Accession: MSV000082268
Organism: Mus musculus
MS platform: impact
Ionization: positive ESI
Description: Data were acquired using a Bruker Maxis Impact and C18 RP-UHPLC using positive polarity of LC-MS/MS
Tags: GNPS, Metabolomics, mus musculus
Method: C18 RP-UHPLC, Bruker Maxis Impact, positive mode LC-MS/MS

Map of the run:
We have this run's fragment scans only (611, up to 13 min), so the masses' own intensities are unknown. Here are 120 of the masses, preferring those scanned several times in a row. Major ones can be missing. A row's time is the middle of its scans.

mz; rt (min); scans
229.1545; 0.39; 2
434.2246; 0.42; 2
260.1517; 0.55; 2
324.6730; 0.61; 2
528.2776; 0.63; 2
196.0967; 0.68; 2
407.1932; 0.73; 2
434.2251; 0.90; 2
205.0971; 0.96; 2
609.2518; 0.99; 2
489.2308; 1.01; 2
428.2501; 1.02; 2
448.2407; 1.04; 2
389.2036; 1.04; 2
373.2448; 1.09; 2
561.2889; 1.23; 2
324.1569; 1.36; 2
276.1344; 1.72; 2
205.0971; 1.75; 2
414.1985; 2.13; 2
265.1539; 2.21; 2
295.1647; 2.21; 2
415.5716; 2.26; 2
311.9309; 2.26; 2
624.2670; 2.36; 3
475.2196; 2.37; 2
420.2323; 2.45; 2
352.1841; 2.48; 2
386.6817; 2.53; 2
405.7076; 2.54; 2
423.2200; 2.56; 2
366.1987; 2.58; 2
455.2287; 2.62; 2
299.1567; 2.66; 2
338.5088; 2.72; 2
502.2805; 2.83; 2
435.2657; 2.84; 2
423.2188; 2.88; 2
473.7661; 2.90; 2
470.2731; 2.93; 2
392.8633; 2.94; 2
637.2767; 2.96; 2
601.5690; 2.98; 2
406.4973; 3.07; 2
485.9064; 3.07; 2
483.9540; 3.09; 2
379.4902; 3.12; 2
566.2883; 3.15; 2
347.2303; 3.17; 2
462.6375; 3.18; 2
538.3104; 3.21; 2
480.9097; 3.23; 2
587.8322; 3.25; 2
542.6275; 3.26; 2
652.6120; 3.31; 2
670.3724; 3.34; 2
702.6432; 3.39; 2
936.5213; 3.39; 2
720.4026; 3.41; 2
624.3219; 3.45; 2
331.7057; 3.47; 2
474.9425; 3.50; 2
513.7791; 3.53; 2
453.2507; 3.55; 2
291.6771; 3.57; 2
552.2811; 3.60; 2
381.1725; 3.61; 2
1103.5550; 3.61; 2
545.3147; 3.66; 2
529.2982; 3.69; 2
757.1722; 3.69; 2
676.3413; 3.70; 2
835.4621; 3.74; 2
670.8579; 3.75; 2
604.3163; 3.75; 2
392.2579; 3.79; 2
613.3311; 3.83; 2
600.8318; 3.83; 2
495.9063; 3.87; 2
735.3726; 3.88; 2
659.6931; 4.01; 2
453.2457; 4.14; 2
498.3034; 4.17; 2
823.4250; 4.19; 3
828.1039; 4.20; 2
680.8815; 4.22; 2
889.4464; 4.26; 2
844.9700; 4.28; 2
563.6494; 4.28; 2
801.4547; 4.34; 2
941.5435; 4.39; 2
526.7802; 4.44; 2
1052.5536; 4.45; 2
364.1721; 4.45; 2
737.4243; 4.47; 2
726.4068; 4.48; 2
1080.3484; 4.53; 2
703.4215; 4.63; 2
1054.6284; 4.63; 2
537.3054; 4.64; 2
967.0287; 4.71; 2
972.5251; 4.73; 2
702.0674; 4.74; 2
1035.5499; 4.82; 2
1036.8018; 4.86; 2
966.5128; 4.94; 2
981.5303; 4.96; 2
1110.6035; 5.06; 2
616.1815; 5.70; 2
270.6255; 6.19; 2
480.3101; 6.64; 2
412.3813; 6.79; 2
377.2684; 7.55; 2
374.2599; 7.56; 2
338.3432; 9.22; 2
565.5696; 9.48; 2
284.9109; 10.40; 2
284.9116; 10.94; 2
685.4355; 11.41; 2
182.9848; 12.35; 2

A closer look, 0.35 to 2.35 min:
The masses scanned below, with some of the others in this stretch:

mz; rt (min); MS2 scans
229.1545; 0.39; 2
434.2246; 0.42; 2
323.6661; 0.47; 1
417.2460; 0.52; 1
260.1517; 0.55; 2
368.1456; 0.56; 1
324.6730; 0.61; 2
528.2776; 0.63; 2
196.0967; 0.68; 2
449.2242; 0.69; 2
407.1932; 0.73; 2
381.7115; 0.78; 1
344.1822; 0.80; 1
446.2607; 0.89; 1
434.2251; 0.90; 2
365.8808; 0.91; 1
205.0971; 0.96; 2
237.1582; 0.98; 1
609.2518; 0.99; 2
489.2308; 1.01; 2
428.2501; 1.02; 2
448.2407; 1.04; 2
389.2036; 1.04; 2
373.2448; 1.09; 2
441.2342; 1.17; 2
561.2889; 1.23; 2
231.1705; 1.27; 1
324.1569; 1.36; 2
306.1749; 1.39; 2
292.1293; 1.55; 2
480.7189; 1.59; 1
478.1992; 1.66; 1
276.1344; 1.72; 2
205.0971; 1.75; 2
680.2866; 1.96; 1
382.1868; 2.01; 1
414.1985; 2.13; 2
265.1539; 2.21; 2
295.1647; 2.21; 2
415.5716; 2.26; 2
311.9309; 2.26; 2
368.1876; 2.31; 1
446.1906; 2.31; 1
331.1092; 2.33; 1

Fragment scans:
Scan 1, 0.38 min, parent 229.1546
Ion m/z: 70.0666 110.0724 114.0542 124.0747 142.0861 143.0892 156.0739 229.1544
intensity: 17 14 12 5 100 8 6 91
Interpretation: Tentatively Tmap, CC(C(=O)N1CCCC1C(=O)[O-])[N+](C)(C)C (C11H21N2O3, [M]+).
Candidates, with the chance of each: Tmap, CC(C(=O)N1CCCC1C(=O)[O-])[N+](C)(C)C as [M]+ 0.66 | C[N+](C)(C)CCC(=O)N1CCCC1C(=O)O as [M]+ (in silico) 0.03 | none of these 0.31

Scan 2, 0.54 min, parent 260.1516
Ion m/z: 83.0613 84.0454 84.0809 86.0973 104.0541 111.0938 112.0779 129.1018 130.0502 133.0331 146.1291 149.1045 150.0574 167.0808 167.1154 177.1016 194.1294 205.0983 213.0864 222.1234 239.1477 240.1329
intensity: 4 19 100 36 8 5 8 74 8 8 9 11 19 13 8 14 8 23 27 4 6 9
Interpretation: Tentative composition C12H22NO5+. The call may need more than this one scan.

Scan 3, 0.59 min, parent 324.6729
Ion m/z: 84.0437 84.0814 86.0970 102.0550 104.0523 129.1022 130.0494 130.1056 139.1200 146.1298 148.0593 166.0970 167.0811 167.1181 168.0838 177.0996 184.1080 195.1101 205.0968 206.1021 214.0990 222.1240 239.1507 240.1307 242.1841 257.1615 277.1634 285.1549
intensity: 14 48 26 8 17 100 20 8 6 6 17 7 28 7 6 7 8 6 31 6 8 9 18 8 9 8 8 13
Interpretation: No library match. Formula: undetermined. Small ions: 102.0550 C4H8NO2+, 86.0970 C5H12N+, 84.0814 C5H10N+. Often a marker: 86.0970 (leucine or isoleucine immonium), 84.0814 (lysine or pipecolate immonium); isomers are possible.

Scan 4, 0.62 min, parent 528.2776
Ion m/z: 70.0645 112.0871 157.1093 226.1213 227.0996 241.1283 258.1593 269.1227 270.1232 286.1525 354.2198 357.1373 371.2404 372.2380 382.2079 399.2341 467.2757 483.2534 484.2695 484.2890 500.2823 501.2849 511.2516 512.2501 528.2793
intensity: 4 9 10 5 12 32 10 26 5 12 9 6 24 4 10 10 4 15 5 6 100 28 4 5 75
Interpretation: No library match. Candidate ion formulas, none certain: C25H42N3O7S+ 0.19. Precursor loses CO to 500.2823, CH3NO to 483.2534.

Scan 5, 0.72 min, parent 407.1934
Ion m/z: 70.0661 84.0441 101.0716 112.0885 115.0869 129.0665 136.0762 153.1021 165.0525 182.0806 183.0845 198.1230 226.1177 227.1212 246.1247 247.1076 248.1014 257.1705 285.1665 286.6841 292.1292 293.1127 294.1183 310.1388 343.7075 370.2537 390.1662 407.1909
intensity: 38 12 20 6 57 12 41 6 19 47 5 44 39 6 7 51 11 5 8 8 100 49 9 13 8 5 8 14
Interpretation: [M+H]+ of C19H26N4O6; probably Pro-Gln-Tyr, NC(=O)CCC(NC(=O)C1CCCN1)C(=O)NC(Cc1ccc(O)cc1)C(=O)O or a near isomer.

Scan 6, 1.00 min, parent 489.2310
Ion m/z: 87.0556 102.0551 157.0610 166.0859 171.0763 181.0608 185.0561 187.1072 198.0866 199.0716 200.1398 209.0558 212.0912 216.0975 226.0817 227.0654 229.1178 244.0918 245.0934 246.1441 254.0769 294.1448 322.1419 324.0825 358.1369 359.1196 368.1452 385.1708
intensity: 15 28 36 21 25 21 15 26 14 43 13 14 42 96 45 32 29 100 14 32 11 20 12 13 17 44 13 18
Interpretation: [M+H]+ of C19H32N6O9; a weak lead is CCC(C)C(NC(=O)C(CC(N)=O)NC(=O)C(CCC(=O)O)NC(=O)C(N)CC(N)=O)C(=O)O or something close to it.
Candidates for C19H32N6O9 [M+H]+, with the chance of each: CCC(C)C(NC(=O)C(CC(N)=O)NC(=O)C(CCC(=O)O)NC(=O)C(N)CC(N)=O)C(=O)O 0.25 | CC(C)CC(NC(=O)C(CC(N)=O)NC(=O)C(CCC(=O)O)NC(=O)C(N)CC(N)=O)C(=O)O (in silico) 0.08 | none of these 0.67

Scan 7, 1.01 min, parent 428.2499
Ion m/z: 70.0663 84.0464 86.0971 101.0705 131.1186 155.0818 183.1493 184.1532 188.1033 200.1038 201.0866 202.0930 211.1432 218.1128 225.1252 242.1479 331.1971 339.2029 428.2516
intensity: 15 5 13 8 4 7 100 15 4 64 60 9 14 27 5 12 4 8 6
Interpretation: [M+H]+ of C19H33N5O6; a weak lead is CC(C)CC(NC(=O)C1CCCN1)C(=O)NC(CCC(N)=O)C(=O)NC(C)C(=O)O or something close to it. Class: Polypeptides. A better scan would help confirm this.
Candidates for C19H33N5O6 [M+H]+, with the chance of each: CC(C)CC(NC(=O)C1CCCN1)C(=O)NC(CCC(N)=O)C(=O)NC(C)C(=O)O 0.26 | CCC(C)C(NC(=O)C1CCCN1)C(=O)NC(CCC(N)=O)C(=O)NC(C)C(=O)O 0.21 | none of these 0.53

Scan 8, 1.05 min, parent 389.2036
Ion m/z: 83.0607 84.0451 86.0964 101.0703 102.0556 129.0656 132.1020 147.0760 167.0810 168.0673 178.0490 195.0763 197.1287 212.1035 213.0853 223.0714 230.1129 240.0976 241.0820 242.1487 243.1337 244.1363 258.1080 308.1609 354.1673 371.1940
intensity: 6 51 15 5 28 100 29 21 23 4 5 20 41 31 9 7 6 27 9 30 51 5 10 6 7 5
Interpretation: [M+H]+ of C16H28N4O7; a weak lead is Glu-Gln-Leu, CC(C)CC(NC(=O)C(CCC(N)=O)NC(=O)C(N)CCC(=O)O)C(=O)O or something close to it. Class: Carboxylic acids and derivatives.
Candidates for C16H28N4O7 [M+H]+, with the chance of each: Glu-Gln-Leu, CC(C)CC(NC(=O)C(CCC(N)=O)NC(=O)C(N)CCC(=O)O)C(=O)O 0.24 | Glu-Gln-Ile, CCC(C)C(NC(=O)C(CCC(N)=O)NC(=O)C(N)CCC(=O)O)C(=O)O 0.06 | Gln-Glu-Leu, CC(C)CC(NC(=O)C(CCC(=O)O)NC(=O)C(N)CCC(N)=O)C(=O)O 0.03 | none of these 0.67

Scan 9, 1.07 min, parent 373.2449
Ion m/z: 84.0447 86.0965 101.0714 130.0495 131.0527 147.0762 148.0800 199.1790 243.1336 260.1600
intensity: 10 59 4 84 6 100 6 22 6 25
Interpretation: Ion C17H33N4O5+, likely [M+H]+ of C17H32N4O5; structure open. Class: Polypeptides.
Candidates for C17H32N4O5 [M+H]+, with the chance of each: Leu-Leu-Gln, CC(C)CC(N)C(=O)NC(CC(C)C)C(=O)NC(CCC(N)=O)C(=O)O 0.12 | Ile-Ile-Gln, CCC(C)C(N)C(=O)NC(C(=O)NC(CCC(N)=O)C(=O)O)C(C)CC 0.09 | Leu-Ile-Gln, CCC(C)C(NC(=O)C(N)CC(C)C)C(=O)NC(CCC(N)=O)C(=O)O 0.08 | Ile-Leu-Gln, CCC(C)C(N)C(=O)NC(CC(C)C)C(=O)NC(CCC(N)=O)C(=O)O 0.07 | none of these 0.64

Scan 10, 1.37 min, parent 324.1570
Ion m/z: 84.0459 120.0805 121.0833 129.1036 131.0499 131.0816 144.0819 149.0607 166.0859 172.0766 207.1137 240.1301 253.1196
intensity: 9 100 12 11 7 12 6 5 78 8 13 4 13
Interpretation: [M+H]+ of C15H21N3O5; probably Ala-Ser-Phe, CC(N)C(=O)NC(CO)C(=O)NC(Cc1ccccc1)C(=O)O or a near isomer. Class: Polypeptides.

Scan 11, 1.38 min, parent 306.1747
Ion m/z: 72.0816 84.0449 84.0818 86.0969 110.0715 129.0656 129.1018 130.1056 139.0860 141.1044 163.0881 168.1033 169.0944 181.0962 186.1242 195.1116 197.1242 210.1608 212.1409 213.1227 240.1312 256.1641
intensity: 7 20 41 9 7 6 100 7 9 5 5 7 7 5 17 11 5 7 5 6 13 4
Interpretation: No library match. Formula: undetermined. Small ions: 86.0969 C5H12N+, 84.0818 C5H10N+, 84.0449 C4H6NO+, 72.0816 C4H10N+. Often a marker: 84.0818 (lysine or pipecolate immonium), 84.0449 (glutamate or glutamine fragment); isomers are possible.

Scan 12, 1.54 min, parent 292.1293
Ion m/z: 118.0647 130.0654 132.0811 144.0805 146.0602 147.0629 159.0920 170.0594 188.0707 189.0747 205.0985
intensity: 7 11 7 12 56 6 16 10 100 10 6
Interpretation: [M+H]+ of C14H17N3O4; a weak lead is NC(CO)C(=O)NC(Cc1c[nH]c2ccccc12)C(=O)O or something close to it. Class: Carboxylic acids and derivatives.

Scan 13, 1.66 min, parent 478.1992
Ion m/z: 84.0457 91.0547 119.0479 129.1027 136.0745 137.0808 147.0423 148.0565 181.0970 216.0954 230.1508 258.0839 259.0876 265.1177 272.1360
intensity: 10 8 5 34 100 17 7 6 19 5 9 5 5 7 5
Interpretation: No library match. Formula: undetermined. Small ions: 91.0547 C7H7+, 84.0457 C4H6NO+.

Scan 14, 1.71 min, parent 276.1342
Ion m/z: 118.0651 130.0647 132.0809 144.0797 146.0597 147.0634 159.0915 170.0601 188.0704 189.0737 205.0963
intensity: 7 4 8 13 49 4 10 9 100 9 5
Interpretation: [M+H]+ of C14H17N3O3; probably Alanyl-tryptophan, CC(N)C(=O)NC(Cc1c[nH]c2ccccc12)C(=O)O or a near isomer. Class: Carboxylic acids and derivatives.

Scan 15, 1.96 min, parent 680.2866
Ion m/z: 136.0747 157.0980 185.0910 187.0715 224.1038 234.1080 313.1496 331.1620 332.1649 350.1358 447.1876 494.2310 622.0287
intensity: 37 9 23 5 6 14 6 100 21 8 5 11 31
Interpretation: Tentative composition C29H42N7O12+.

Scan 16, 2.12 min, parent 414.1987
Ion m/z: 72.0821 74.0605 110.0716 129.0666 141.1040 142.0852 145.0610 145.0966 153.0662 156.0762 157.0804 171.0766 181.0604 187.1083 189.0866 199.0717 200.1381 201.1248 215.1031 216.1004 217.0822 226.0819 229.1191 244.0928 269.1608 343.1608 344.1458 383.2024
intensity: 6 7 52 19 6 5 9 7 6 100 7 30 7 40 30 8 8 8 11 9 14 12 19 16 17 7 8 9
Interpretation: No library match. Formula: undetermined. Small ions: 145.0966 C6H13N2O2+, 141.1040 C7H13N2O+, 74.0605 C3H8NO+, 72.0821 C4H10N+.

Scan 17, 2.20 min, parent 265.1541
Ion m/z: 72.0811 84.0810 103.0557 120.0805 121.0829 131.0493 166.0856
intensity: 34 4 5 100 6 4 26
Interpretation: Ion C14H21N2O3+, likely [M+H]+ of C14H20N2O3; structure open. Class: Carboxylic acids and derivatives.
Candidates for C14H20N2O3 [M+H]+, with the chance of each: Valylphenylalanine, CC(C)C(N)C(=O)NC(Cc1ccccc1)C(=O)O 0.10 | none of these 0.90

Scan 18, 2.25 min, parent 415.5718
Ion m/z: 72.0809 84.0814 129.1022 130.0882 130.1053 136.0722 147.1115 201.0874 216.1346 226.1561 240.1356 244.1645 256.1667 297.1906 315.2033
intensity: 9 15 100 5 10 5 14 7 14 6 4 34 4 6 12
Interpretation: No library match. Formula: undetermined. Small ions: 130.0882 C6H12NO2+, 84.0814 C5H10N+, 72.0809 C4H10N+. Often a marker: 84.0814 (lysine or pipecolate immonium); isomers are possible.

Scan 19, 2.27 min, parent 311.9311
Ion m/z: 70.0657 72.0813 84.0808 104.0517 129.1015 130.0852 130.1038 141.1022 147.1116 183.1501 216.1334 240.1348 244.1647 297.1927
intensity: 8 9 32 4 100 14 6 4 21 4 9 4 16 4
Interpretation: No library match. Formula: undetermined. Small ions: 84.0808 C5H10N+, 72.0813 C4H10N+, 70.0657 C4H8N+. Often a marker: 84.0808 (lysine or pipecolate immonium); isomers are possible.

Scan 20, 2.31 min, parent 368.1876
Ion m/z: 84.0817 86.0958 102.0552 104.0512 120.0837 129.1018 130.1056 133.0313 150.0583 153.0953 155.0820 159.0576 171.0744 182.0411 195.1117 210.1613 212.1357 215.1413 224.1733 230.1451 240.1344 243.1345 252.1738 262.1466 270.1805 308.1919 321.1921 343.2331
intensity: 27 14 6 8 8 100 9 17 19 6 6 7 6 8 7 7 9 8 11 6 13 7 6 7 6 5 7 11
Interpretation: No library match. Formula: undetermined. Small ions: 102.0552 C4H8NO2+, 86.0958 C5H12N+, 84.0817 C5H10N+. Often a marker: 84.0817 (lysine or pipecolate immonium); isomers are possible.

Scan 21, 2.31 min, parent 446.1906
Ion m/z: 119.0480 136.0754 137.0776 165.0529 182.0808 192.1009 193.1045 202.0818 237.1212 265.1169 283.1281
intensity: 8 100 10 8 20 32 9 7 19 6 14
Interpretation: [M+H]+ of C22H27N3O7; a weak lead is Tyr-Thr-Tyr, CC(O)C(NC(=O)C(N)Cc1ccc(O)cc1)C(=O)NC(Cc1ccc(O)cc1)C(=O)O or something close to it. Class: Polypeptides.

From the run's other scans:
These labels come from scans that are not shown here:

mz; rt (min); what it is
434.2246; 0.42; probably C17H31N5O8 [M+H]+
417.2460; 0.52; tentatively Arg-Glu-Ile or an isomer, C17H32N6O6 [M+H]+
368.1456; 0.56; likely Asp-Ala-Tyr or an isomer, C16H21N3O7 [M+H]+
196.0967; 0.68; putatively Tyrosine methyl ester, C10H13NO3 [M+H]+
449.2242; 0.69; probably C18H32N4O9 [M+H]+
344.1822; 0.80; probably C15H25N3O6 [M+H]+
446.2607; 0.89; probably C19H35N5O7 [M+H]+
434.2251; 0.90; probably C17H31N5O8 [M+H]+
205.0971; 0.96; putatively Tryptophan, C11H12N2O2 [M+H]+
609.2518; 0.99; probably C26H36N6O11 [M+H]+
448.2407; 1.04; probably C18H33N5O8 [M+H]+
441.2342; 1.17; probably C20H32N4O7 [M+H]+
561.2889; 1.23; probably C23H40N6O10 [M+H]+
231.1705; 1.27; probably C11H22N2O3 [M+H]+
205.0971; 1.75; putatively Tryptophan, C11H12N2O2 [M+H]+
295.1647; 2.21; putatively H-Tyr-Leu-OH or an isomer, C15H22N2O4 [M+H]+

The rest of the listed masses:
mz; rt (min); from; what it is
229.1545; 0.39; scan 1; tentatively Tmap, C11H21N2O3 [M]+
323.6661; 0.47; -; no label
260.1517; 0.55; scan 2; tentatively C12H22NO5+
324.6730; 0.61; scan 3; no label
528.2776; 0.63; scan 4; no label
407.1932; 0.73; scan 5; likely Pro-Gln-Tyr or an isomer, C19H26N4O6 [M+H]+
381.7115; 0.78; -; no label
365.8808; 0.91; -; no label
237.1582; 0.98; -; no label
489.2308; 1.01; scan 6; tentatively CCC(C)C(NC(=O)C(CC(N)=O)NC(=O)C(CCC(=O)O)NC(=O)C(N)CC(N)=O)C(=O)O or an isomer, C19H32N6O9 [M+H]+
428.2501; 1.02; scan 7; tentatively CC(C)CC(NC(=O)C1CCCN1)C(=O)NC(CCC(N)=O)C(=O)NC(C)C(=O)O or an isomer, C19H33N5O6 [M+H]+
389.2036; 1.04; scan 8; tentatively Glu-Gln-Leu or an isomer, C16H28N4O7 [M+H]+
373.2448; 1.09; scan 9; probably C17H32N4O5 [M+H]+
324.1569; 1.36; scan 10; likely Ala-Ser-Phe or an isomer, C15H21N3O5 [M+H]+
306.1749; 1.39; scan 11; no label
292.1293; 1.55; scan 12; tentatively NC(CO)C(=O)NC(Cc1c[nH]c2ccccc12)C(=O)O or an isomer, C14H17N3O4 [M+H]+
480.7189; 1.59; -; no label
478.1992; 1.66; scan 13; no label
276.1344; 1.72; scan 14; likely Alanyl-tryptophan or an isomer, C14H17N3O3 [M+H]+
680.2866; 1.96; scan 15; tentatively C29H42N7O12+
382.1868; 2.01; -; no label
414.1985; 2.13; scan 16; no label
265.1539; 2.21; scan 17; probably C14H20N2O3 [M+H]+
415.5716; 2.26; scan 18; no label
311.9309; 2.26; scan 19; no label
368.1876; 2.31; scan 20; no label
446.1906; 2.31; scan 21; tentatively Tyr-Thr-Tyr or an isomer, C22H27N3O7 [M+H]+
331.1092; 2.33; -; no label